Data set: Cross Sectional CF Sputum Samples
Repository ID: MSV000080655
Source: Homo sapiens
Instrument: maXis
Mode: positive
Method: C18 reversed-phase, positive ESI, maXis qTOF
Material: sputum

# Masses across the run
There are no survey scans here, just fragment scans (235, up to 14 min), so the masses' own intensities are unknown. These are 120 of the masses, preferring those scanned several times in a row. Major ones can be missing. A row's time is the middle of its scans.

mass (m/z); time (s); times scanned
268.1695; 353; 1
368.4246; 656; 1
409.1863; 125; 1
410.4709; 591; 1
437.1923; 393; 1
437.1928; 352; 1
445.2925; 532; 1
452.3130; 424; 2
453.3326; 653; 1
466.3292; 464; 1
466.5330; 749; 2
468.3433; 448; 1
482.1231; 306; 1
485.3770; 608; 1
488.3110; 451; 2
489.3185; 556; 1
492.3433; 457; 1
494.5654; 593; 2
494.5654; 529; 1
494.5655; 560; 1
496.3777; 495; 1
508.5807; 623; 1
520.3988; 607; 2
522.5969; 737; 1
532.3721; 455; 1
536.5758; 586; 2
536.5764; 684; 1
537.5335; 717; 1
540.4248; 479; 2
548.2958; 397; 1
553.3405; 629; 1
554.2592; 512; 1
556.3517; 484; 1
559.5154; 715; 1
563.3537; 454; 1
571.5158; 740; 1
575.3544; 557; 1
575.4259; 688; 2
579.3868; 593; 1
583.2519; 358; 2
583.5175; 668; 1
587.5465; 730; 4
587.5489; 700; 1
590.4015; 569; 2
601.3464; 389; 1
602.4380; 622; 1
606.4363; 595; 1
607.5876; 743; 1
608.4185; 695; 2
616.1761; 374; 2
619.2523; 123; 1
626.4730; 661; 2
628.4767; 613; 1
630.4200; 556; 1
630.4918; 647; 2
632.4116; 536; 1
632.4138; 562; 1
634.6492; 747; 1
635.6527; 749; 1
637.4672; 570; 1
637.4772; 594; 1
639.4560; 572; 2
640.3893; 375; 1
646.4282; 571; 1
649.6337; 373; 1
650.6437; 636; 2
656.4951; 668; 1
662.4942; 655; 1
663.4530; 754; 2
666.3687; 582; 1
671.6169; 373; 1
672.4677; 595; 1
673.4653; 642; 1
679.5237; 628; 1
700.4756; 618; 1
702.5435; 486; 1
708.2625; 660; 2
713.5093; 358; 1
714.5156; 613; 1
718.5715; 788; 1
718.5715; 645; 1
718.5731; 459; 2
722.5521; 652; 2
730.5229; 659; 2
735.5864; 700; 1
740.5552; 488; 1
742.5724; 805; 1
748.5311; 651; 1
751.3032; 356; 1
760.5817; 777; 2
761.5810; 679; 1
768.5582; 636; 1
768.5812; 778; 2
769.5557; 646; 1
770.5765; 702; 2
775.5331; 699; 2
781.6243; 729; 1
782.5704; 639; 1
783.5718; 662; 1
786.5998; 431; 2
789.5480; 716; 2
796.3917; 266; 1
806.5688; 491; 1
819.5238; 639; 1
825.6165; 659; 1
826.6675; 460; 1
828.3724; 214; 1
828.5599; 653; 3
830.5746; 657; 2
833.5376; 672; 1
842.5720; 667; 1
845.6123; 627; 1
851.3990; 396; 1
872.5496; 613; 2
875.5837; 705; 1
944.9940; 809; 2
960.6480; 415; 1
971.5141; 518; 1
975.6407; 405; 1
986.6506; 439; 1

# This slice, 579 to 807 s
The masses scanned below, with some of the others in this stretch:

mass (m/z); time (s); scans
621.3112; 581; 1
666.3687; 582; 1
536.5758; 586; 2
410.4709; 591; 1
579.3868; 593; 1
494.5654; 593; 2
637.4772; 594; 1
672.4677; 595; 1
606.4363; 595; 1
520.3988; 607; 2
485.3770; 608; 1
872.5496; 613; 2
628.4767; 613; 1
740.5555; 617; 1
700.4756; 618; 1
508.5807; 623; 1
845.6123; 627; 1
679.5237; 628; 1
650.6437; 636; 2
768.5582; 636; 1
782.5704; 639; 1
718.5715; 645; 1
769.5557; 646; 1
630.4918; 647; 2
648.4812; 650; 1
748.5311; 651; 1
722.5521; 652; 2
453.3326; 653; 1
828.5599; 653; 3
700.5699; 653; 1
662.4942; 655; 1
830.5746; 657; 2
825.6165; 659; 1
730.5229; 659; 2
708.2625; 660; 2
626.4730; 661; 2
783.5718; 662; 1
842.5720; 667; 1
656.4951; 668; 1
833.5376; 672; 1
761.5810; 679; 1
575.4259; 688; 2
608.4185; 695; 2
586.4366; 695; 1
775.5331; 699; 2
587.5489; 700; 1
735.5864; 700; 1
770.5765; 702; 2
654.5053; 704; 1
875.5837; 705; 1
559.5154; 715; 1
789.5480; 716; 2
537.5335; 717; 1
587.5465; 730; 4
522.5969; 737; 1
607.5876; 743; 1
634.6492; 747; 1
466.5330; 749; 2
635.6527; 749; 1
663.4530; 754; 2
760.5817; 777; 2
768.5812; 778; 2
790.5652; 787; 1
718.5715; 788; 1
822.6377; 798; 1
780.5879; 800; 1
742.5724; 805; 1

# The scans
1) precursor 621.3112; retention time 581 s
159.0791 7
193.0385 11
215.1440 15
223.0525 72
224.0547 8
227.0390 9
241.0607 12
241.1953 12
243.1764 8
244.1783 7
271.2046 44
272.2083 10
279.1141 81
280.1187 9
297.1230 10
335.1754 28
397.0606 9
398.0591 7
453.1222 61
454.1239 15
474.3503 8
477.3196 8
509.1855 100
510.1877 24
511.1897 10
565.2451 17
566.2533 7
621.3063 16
Likely formula C33H50O7P2 ([M+H]+, ion C33H51O7P2+). Likely class: Benzene and substituted derivatives.
Peak formulas, by exact mass: 193.0385 = C3H15O5P2+; 215.1440 = C15H19O+; 223.0525 = C11H12O3P+; 241.0607 = C11H14O4P+; 241.1953 = C18H25+; 271.2046 = C19H27O+; 279.1141 = C15H20O3P+; 297.1230 = C15H22O4P+; 397.0606 = C17H19O7P2+; 453.1222 = C21H27O7P2+; 509.1855 = C25H35O7P2+; 565.2451 = C29H43O7P2+ (loss of C4H8); 621.3063 = C33H51O7P2+ (precursor)

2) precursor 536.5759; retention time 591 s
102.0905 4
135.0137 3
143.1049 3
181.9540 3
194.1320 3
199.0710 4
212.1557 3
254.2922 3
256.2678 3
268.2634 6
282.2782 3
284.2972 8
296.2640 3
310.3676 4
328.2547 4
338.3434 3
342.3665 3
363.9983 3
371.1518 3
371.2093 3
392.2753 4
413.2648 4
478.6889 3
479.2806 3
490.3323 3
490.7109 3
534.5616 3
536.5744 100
Ion formula probably C36H74NO+.

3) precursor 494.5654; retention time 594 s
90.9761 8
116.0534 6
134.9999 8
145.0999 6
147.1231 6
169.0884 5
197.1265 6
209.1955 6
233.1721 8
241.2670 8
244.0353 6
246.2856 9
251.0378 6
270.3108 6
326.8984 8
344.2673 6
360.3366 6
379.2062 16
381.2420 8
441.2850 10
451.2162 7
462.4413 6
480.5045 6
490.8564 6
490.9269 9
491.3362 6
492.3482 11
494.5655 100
Ion formula probably C34H72N+.

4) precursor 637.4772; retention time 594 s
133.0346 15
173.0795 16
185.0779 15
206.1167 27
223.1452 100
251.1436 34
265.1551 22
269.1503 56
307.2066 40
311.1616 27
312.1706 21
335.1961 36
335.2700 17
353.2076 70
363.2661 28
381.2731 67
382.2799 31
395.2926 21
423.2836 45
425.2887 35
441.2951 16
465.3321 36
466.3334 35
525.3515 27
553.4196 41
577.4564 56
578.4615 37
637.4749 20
Mass differences fit C2H4O2 to 577.4564. Tentative formulas, best first: C36H65N2O7+ 0.25.

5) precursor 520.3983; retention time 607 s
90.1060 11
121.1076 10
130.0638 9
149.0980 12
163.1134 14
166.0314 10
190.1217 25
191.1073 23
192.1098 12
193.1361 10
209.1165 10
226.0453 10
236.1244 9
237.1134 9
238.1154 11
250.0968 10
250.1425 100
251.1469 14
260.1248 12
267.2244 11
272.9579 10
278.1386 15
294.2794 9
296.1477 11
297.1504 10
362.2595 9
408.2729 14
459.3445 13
Ion formula probably C31H54NO5+.
Peak formulas, by exact mass: 190.1217 = C12H16NO+; 191.1073 = C12H15O2+; 209.1165 = C12H17O3+; 237.1134 = C13H17O4+; 250.1425 = C14H20NO3+; 278.1386 = C15H20NO4+; 294.2794 = C19H36NO+; 296.1477 = C15H22NO5+; 408.2729 = C23H38NO5+; 459.3445 = C29H47O4+ (loss of C2H7NO)

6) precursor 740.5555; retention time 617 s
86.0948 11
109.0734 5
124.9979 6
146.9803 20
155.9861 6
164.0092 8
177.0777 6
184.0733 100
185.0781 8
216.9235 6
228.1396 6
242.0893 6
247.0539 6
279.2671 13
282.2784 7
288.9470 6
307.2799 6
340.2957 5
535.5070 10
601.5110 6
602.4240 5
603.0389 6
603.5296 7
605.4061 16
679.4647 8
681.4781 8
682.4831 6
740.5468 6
Ion formula probably C42H79NO7P+. Likely class: Glycerophospholipids.
Peak formulas, by exact mass: 184.0733 = C5H15NO4P+; 228.1396 = C15H18NO+; 279.2671 = C19H35O+; 282.2784 = C18H36NO+; 535.5070 = C35H67O3+; 682.4831 = C38H69NO7P+ (loss of C4H10)

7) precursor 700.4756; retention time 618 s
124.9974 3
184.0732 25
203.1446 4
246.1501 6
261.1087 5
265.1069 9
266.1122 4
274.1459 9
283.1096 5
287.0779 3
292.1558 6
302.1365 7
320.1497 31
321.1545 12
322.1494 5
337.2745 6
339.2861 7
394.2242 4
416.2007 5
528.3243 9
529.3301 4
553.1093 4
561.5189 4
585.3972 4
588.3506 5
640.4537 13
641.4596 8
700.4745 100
Mass differences fit C2H4O2 to 640.4537.

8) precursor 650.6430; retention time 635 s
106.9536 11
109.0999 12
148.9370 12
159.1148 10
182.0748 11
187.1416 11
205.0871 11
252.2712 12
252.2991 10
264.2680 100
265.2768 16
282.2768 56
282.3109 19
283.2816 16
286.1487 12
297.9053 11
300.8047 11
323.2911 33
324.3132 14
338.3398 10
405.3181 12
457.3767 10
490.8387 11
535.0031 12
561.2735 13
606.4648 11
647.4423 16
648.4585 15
The fragments point to ceramide: Cer 18:1;O2/24:0, C42H83NO3, [M+H]+.
Peak formulas, by exact mass: 264.2680 = C18H34N+; 338.3398 = C22H44NO+

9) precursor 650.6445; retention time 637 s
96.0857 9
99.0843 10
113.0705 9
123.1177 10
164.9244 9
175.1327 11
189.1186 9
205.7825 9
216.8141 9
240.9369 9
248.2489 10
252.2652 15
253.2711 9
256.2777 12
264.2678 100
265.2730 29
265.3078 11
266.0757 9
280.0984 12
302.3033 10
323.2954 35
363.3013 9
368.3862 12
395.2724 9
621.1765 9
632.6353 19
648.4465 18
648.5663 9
Likely formula C42H83NO3 ([M+H]+, ion C42H84NO3+). Likely class: Sphingolipids.
Peak formulas, by exact mass: 123.1177 = C9H15+; 175.1327 = C9H19O3+; 264.2678 = C18H34N+; 302.3033 = C18H40NO2+; 323.2954 = C21H39O2+; 368.3862 = C24H50NO+; 632.6353 = C42H82NO2+ (loss of H2O)

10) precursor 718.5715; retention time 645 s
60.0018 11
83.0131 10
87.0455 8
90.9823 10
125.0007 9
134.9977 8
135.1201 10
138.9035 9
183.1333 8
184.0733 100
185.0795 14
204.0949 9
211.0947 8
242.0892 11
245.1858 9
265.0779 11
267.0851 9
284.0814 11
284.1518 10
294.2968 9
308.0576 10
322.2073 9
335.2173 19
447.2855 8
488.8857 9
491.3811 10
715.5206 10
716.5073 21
Level 3: PC O-32:1 | C40H80NO7P | [M+H]+.
Peak formulas, by exact mass: 83.0131 = C4H3O2+; 125.0007 = C2H6O4P+; 184.0733 = C5H15NO4P+; 447.2855 = C23H44O6P+

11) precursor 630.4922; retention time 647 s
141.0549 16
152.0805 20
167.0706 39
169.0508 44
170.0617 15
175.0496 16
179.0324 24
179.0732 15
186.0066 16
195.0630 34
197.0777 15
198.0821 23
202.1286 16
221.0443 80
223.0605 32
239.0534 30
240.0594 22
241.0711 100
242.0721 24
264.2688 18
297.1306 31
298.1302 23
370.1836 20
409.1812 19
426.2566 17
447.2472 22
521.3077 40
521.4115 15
Ion formula probably C35H68NO8+.

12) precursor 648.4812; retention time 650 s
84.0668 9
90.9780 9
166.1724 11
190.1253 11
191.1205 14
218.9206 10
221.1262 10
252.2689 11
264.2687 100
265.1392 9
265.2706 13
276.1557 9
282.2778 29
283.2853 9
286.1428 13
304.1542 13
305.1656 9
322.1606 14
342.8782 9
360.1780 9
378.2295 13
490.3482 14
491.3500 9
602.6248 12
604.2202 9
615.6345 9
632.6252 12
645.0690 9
Ion formula probably C38H66NO7+.
Peak formulas, by exact mass: 252.2689 = C17H34N+; 264.2687 = C18H34N+; 282.2778 = C18H36NO+; 286.1428 = C17H20NO3+; 304.1542 = C17H22NO4+; 378.2295 = C21H32NO5+

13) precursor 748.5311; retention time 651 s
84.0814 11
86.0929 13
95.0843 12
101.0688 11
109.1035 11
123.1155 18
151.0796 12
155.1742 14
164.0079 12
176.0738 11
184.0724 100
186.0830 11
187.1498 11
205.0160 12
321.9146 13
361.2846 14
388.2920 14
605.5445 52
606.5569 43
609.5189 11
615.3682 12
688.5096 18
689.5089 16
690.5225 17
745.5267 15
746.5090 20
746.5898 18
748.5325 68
Precursor ion composition C43H75NO7P+; no structure assigned.
Peak formulas, by exact mass: 84.0814 = C5H10N+; 184.0724 = C5H15NO4P+; 361.2846 = C20H42O3P+; 688.5096 = C41H71NO5P+ (loss of C2H4O2); 690.5225 = C41H73NO5P+ (loss of C2H2O2); 748.5325 = C43H75NO7P+ (precursor)

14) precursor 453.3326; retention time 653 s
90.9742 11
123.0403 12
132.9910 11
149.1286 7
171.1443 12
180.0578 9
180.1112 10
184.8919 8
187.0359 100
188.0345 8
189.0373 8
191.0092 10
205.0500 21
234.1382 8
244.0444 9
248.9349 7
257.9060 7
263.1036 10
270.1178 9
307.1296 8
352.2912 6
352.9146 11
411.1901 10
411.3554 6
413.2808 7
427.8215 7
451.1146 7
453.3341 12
Ion formula probably C30H45O3+. A better scan would help confirm this. Some main peaks are unassigned, so the spectrum may be mixed.

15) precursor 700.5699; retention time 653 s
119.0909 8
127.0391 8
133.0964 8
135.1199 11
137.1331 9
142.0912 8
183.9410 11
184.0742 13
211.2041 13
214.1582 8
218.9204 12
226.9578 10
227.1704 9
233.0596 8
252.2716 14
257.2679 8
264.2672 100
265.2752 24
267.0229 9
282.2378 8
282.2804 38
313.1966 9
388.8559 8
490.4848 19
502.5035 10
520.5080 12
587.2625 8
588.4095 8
HexCer 18:1;O2/16:0, C40H77NO8, [M+H]+; hexosylceramide by its class-specific fragments. Double-bond positions are not determined.
Peak formulas, by exact mass: 127.0391 = C6H7O3+; 137.1331 = C10H17+; 211.2041 = C14H27O+; 214.1582 = C15H20N+; 264.2672 = C18H34N+; 282.2804 = C18H36NO+; 313.1966 = C24H25+; 520.5080 = C34H66NO2+

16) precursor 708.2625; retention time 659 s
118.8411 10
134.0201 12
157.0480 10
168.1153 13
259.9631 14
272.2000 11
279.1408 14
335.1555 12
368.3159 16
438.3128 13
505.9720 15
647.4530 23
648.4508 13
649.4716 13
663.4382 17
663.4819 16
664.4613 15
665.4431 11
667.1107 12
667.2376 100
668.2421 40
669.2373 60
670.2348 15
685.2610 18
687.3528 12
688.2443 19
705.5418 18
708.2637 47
Tentative formulas, best first: C37H42NO13+ 0.10.

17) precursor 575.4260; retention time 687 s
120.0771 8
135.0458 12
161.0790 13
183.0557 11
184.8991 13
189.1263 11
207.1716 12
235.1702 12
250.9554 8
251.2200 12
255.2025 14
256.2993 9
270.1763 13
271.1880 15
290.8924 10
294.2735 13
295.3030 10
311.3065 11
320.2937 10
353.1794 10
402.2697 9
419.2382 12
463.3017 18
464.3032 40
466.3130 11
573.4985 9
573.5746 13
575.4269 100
Ion formula probably C33H60NaO6+. A better scan would help confirm this.

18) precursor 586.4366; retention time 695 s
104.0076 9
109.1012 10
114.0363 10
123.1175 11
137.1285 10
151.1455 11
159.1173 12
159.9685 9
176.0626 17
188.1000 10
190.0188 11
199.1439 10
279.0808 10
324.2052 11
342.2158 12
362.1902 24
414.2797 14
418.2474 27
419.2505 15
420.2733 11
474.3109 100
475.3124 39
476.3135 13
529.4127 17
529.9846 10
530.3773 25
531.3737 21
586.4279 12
Mass differences fit C4H8 to 530.3773. Low-mass fragments fit 159.1173 C12H15+, 123.1175 C9H15+, 109.1012 C8H13+.

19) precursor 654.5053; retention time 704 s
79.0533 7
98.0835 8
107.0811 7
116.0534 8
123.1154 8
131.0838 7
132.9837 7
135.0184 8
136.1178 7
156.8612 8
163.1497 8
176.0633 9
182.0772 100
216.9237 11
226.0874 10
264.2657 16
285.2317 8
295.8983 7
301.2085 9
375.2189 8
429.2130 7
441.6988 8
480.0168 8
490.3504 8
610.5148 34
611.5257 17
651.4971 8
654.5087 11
Mass differences fit CO2 to 610.5148. Low-mass fragments fit 107.0811 C3H11N2O2+.

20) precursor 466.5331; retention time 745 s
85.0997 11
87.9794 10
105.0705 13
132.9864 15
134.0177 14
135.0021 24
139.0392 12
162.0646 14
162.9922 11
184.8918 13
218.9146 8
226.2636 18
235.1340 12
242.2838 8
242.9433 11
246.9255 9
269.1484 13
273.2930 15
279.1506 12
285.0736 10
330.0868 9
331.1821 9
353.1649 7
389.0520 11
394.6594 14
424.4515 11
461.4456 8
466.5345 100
Ion formula probably C32H68N+. Some main peaks are unassigned, so the spectrum may be mixed.

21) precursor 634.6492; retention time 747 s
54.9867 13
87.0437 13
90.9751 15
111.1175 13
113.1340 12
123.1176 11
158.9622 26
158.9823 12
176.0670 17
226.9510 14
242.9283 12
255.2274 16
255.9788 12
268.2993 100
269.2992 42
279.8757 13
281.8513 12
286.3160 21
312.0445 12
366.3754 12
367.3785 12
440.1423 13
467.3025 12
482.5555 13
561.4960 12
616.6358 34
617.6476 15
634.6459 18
Ion formula probably C42H84NO2+. Some main peaks are unassigned, so the spectrum may be mixed.

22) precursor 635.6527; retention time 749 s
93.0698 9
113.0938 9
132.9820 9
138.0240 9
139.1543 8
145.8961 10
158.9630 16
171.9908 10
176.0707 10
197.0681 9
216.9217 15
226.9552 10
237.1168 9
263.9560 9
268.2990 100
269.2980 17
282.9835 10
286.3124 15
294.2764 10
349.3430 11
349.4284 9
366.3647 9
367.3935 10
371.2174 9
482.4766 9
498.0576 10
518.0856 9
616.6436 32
Ion formula probably C42H84NO2+. What was isolated is the M+1 isotope of that ion.

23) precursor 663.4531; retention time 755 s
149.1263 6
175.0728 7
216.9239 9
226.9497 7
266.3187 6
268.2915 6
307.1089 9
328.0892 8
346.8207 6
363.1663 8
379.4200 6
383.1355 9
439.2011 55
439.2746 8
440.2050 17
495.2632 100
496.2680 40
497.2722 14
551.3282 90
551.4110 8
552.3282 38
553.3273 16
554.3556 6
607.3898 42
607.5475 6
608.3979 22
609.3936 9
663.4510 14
[M+H]+ of C42H63O4P, probably Tris(2,4-di-tert-butylphenyl)phosphate, CC(C)(C)c1ccc(OP(=O)(Oc2ccc(C(C)(C)C)cc2C(C)(C)C)Oc2ccc(C(C)(C)C)cc2C(C)(C)C)c(C(C)(C)C)c1. Likely class: Organic phosphoric acids and derivatives.
Peak formulas, by exact mass: 307.1089 = C16H20O4P+; 439.2011 = C26H32O4P+; 495.2632 = C30H40O4P+; 551.3282 = C34H48O4P+; 607.3898 = C38H56O4P+ (loss of C4H8); 608.3979 = C38H57O4P+•; 663.4510 = C42H64O4P+ (precursor)
Structure candidates for C42H63O4P [M+H]+, most likely first: Tris(2,4-di-tert-butylphenyl)phosphate, CC(C)(C)c1ccc(OP(=O)(Oc2ccc(C(C)(C)C)cc2C(C)(C)C)Oc2ccc(C(C)(C)C)cc2C(C)(C)C)c(C(C)(C)C)c1 (0.81); other (0.19)

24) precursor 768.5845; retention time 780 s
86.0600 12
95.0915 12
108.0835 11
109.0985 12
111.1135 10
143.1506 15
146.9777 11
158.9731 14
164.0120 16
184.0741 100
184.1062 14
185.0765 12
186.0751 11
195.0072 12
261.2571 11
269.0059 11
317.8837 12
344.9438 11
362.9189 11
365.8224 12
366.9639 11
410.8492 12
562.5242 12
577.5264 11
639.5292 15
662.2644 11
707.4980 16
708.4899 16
Ion formula probably C44H83NO7P+. A better scan would help confirm this.

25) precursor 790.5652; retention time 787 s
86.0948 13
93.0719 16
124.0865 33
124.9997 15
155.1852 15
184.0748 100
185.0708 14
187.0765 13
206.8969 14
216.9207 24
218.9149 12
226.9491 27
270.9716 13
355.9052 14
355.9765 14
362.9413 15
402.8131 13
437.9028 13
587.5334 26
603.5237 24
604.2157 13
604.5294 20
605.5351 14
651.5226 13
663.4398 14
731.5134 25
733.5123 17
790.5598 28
Ion formula probably C44H82NNaO7P+. This ion alone may not settle the call.

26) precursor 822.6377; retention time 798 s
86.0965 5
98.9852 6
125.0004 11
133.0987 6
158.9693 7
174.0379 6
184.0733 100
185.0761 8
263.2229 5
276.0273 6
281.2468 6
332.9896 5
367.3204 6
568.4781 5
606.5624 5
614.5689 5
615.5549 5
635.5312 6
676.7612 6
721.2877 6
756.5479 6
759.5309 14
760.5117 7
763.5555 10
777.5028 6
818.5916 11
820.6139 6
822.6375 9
ether phosphatidylcholine; PC O-40:5; C48H88NO7P; [M+H]+. Sum composition; the individual chains are not resolved.
Peak formulas, by exact mass: 86.0965 = C5H12N+; 98.9852 = H4O4P+; 125.0004 = C2H6O4P+; 158.9693 = CH4O7P+; 184.0733 = C5H15NO4P+; 263.2229 = C14H31O4+; 281.2468 = C18H33O2+; 367.3204 = C23H43O3+; 822.6375 = C48H89NO7P+ (precursor)

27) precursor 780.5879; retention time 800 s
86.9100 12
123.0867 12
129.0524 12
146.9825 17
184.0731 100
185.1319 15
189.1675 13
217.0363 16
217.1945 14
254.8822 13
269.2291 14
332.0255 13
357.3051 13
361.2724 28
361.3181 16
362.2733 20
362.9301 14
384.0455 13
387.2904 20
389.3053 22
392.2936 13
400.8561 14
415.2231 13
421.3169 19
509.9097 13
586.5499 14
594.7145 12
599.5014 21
Ion formula probably C45H83NO7P+.
Peak formulas, by exact mass: 184.0731 = C5H15NO4P+; 185.1319 = C14H17+; 217.0363 = C11H7NO4+•; 217.1945 = C16H25+; 361.2724 = C23H37O3+; 387.2904 = C25H39O3+; 389.3053 = C25H41O3+; 415.2231 = C21H36O6P+; 599.5014 = C39H67O4+

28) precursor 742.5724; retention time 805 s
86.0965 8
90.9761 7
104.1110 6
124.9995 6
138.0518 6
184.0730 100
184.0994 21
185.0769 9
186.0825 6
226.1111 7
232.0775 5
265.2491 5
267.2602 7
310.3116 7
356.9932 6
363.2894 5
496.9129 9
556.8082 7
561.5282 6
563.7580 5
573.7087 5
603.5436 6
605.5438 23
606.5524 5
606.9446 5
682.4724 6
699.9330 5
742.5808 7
Level 3: PC O-34:3 | C42H80NO7P | [M+H]+.
Peak formulas, by exact mass: 86.0965 = C5H12N+; 124.9995 = C2H6O4P+; 184.0730 = C5H15NO4P+; 310.3116 = C20H40NO+; 363.2894 = C23H39O3+; 742.5808 = C42H81NO7P+ (precursor)

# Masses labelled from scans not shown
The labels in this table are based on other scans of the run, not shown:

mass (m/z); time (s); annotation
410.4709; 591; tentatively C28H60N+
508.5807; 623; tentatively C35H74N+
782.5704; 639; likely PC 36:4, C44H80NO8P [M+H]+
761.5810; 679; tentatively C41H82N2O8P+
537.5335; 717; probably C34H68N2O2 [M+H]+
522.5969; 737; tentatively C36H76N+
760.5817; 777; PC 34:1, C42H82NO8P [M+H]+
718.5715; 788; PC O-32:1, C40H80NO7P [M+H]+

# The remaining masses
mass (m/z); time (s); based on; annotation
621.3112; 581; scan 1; probably C33H50O7P2 [M+H]+
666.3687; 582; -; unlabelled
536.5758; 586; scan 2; tentatively C36H74NO+
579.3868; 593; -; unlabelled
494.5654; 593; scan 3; tentatively C34H72N+
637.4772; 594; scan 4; unlabelled
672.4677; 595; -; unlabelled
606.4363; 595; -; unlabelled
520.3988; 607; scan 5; tentatively C31H54NO5+
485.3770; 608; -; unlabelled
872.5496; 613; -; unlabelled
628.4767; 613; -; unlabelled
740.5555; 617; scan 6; tentatively C42H79NO7P+
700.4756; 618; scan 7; unlabelled
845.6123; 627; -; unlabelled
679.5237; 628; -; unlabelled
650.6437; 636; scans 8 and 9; Cer 18:1;O2/24:0, C42H83NO3 [M+H]+
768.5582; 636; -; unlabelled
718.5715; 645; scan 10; PC O-32:1, C40H80NO7P [M+H]+
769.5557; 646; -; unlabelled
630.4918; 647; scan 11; tentatively C35H68NO8+
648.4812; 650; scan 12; tentatively C38H66NO7+
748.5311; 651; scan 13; C43H75NO7P+
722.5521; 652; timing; probably [M+Na]+ of the molecule that gives 700.5699 (HexCer 18:1;O2/16:0)
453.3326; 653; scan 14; tentatively C30H45O3+ (the spectrum may be mixed)
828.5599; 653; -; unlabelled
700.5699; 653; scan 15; HexCer 18:1;O2/16:0, C40H77NO8 [M+H]+
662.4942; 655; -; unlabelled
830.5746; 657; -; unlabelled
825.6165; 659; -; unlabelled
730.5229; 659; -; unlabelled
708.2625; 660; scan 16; unlabelled
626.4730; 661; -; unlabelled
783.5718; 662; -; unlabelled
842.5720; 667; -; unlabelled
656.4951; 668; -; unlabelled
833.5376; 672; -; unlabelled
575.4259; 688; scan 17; tentatively C33H60NaO6+
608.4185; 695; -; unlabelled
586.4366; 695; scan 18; unlabelled
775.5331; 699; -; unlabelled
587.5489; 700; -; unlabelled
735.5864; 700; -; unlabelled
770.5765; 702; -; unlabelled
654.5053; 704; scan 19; unlabelled
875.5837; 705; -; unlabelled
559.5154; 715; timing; probably [M+Na]+ of the molecule that gives 537.5335 (C34H68N2O2)
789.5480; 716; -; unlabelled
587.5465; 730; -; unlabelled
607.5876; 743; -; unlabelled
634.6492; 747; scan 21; tentatively C42H84NO2+ (the spectrum may be mixed)
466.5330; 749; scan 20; tentatively C32H68N+ (the spectrum may be mixed)
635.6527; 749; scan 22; perhaps an isotope peak of C42H84NO2+
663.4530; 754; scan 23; likely Tris(2,4-di-tert-butylphenyl)phosphate, C42H63O4P [M+H]+, usually a lab contaminant
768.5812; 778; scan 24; tentatively C44H83NO7P+
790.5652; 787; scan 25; tentatively C44H82NNaO7P+
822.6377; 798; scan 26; PC O-40:5, C48H88NO7P [M+H]+
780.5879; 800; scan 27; tentatively C45H83NO7P+
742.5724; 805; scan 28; PC O-34:3, C42H80NO7P [M+H]+

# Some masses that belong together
- At 653 s, 2 masses probably come from one molecule, HexCer 18:1;O2/16:0 (C40H77NO8): 700.5699 [M+H]+ and 722.5521 [M+Na]+.
- At 717 s, 2 masses probably come from one molecule, C34H68N2O2: 537.5335 [M+H]+ and 559.5154 [M+Na]+.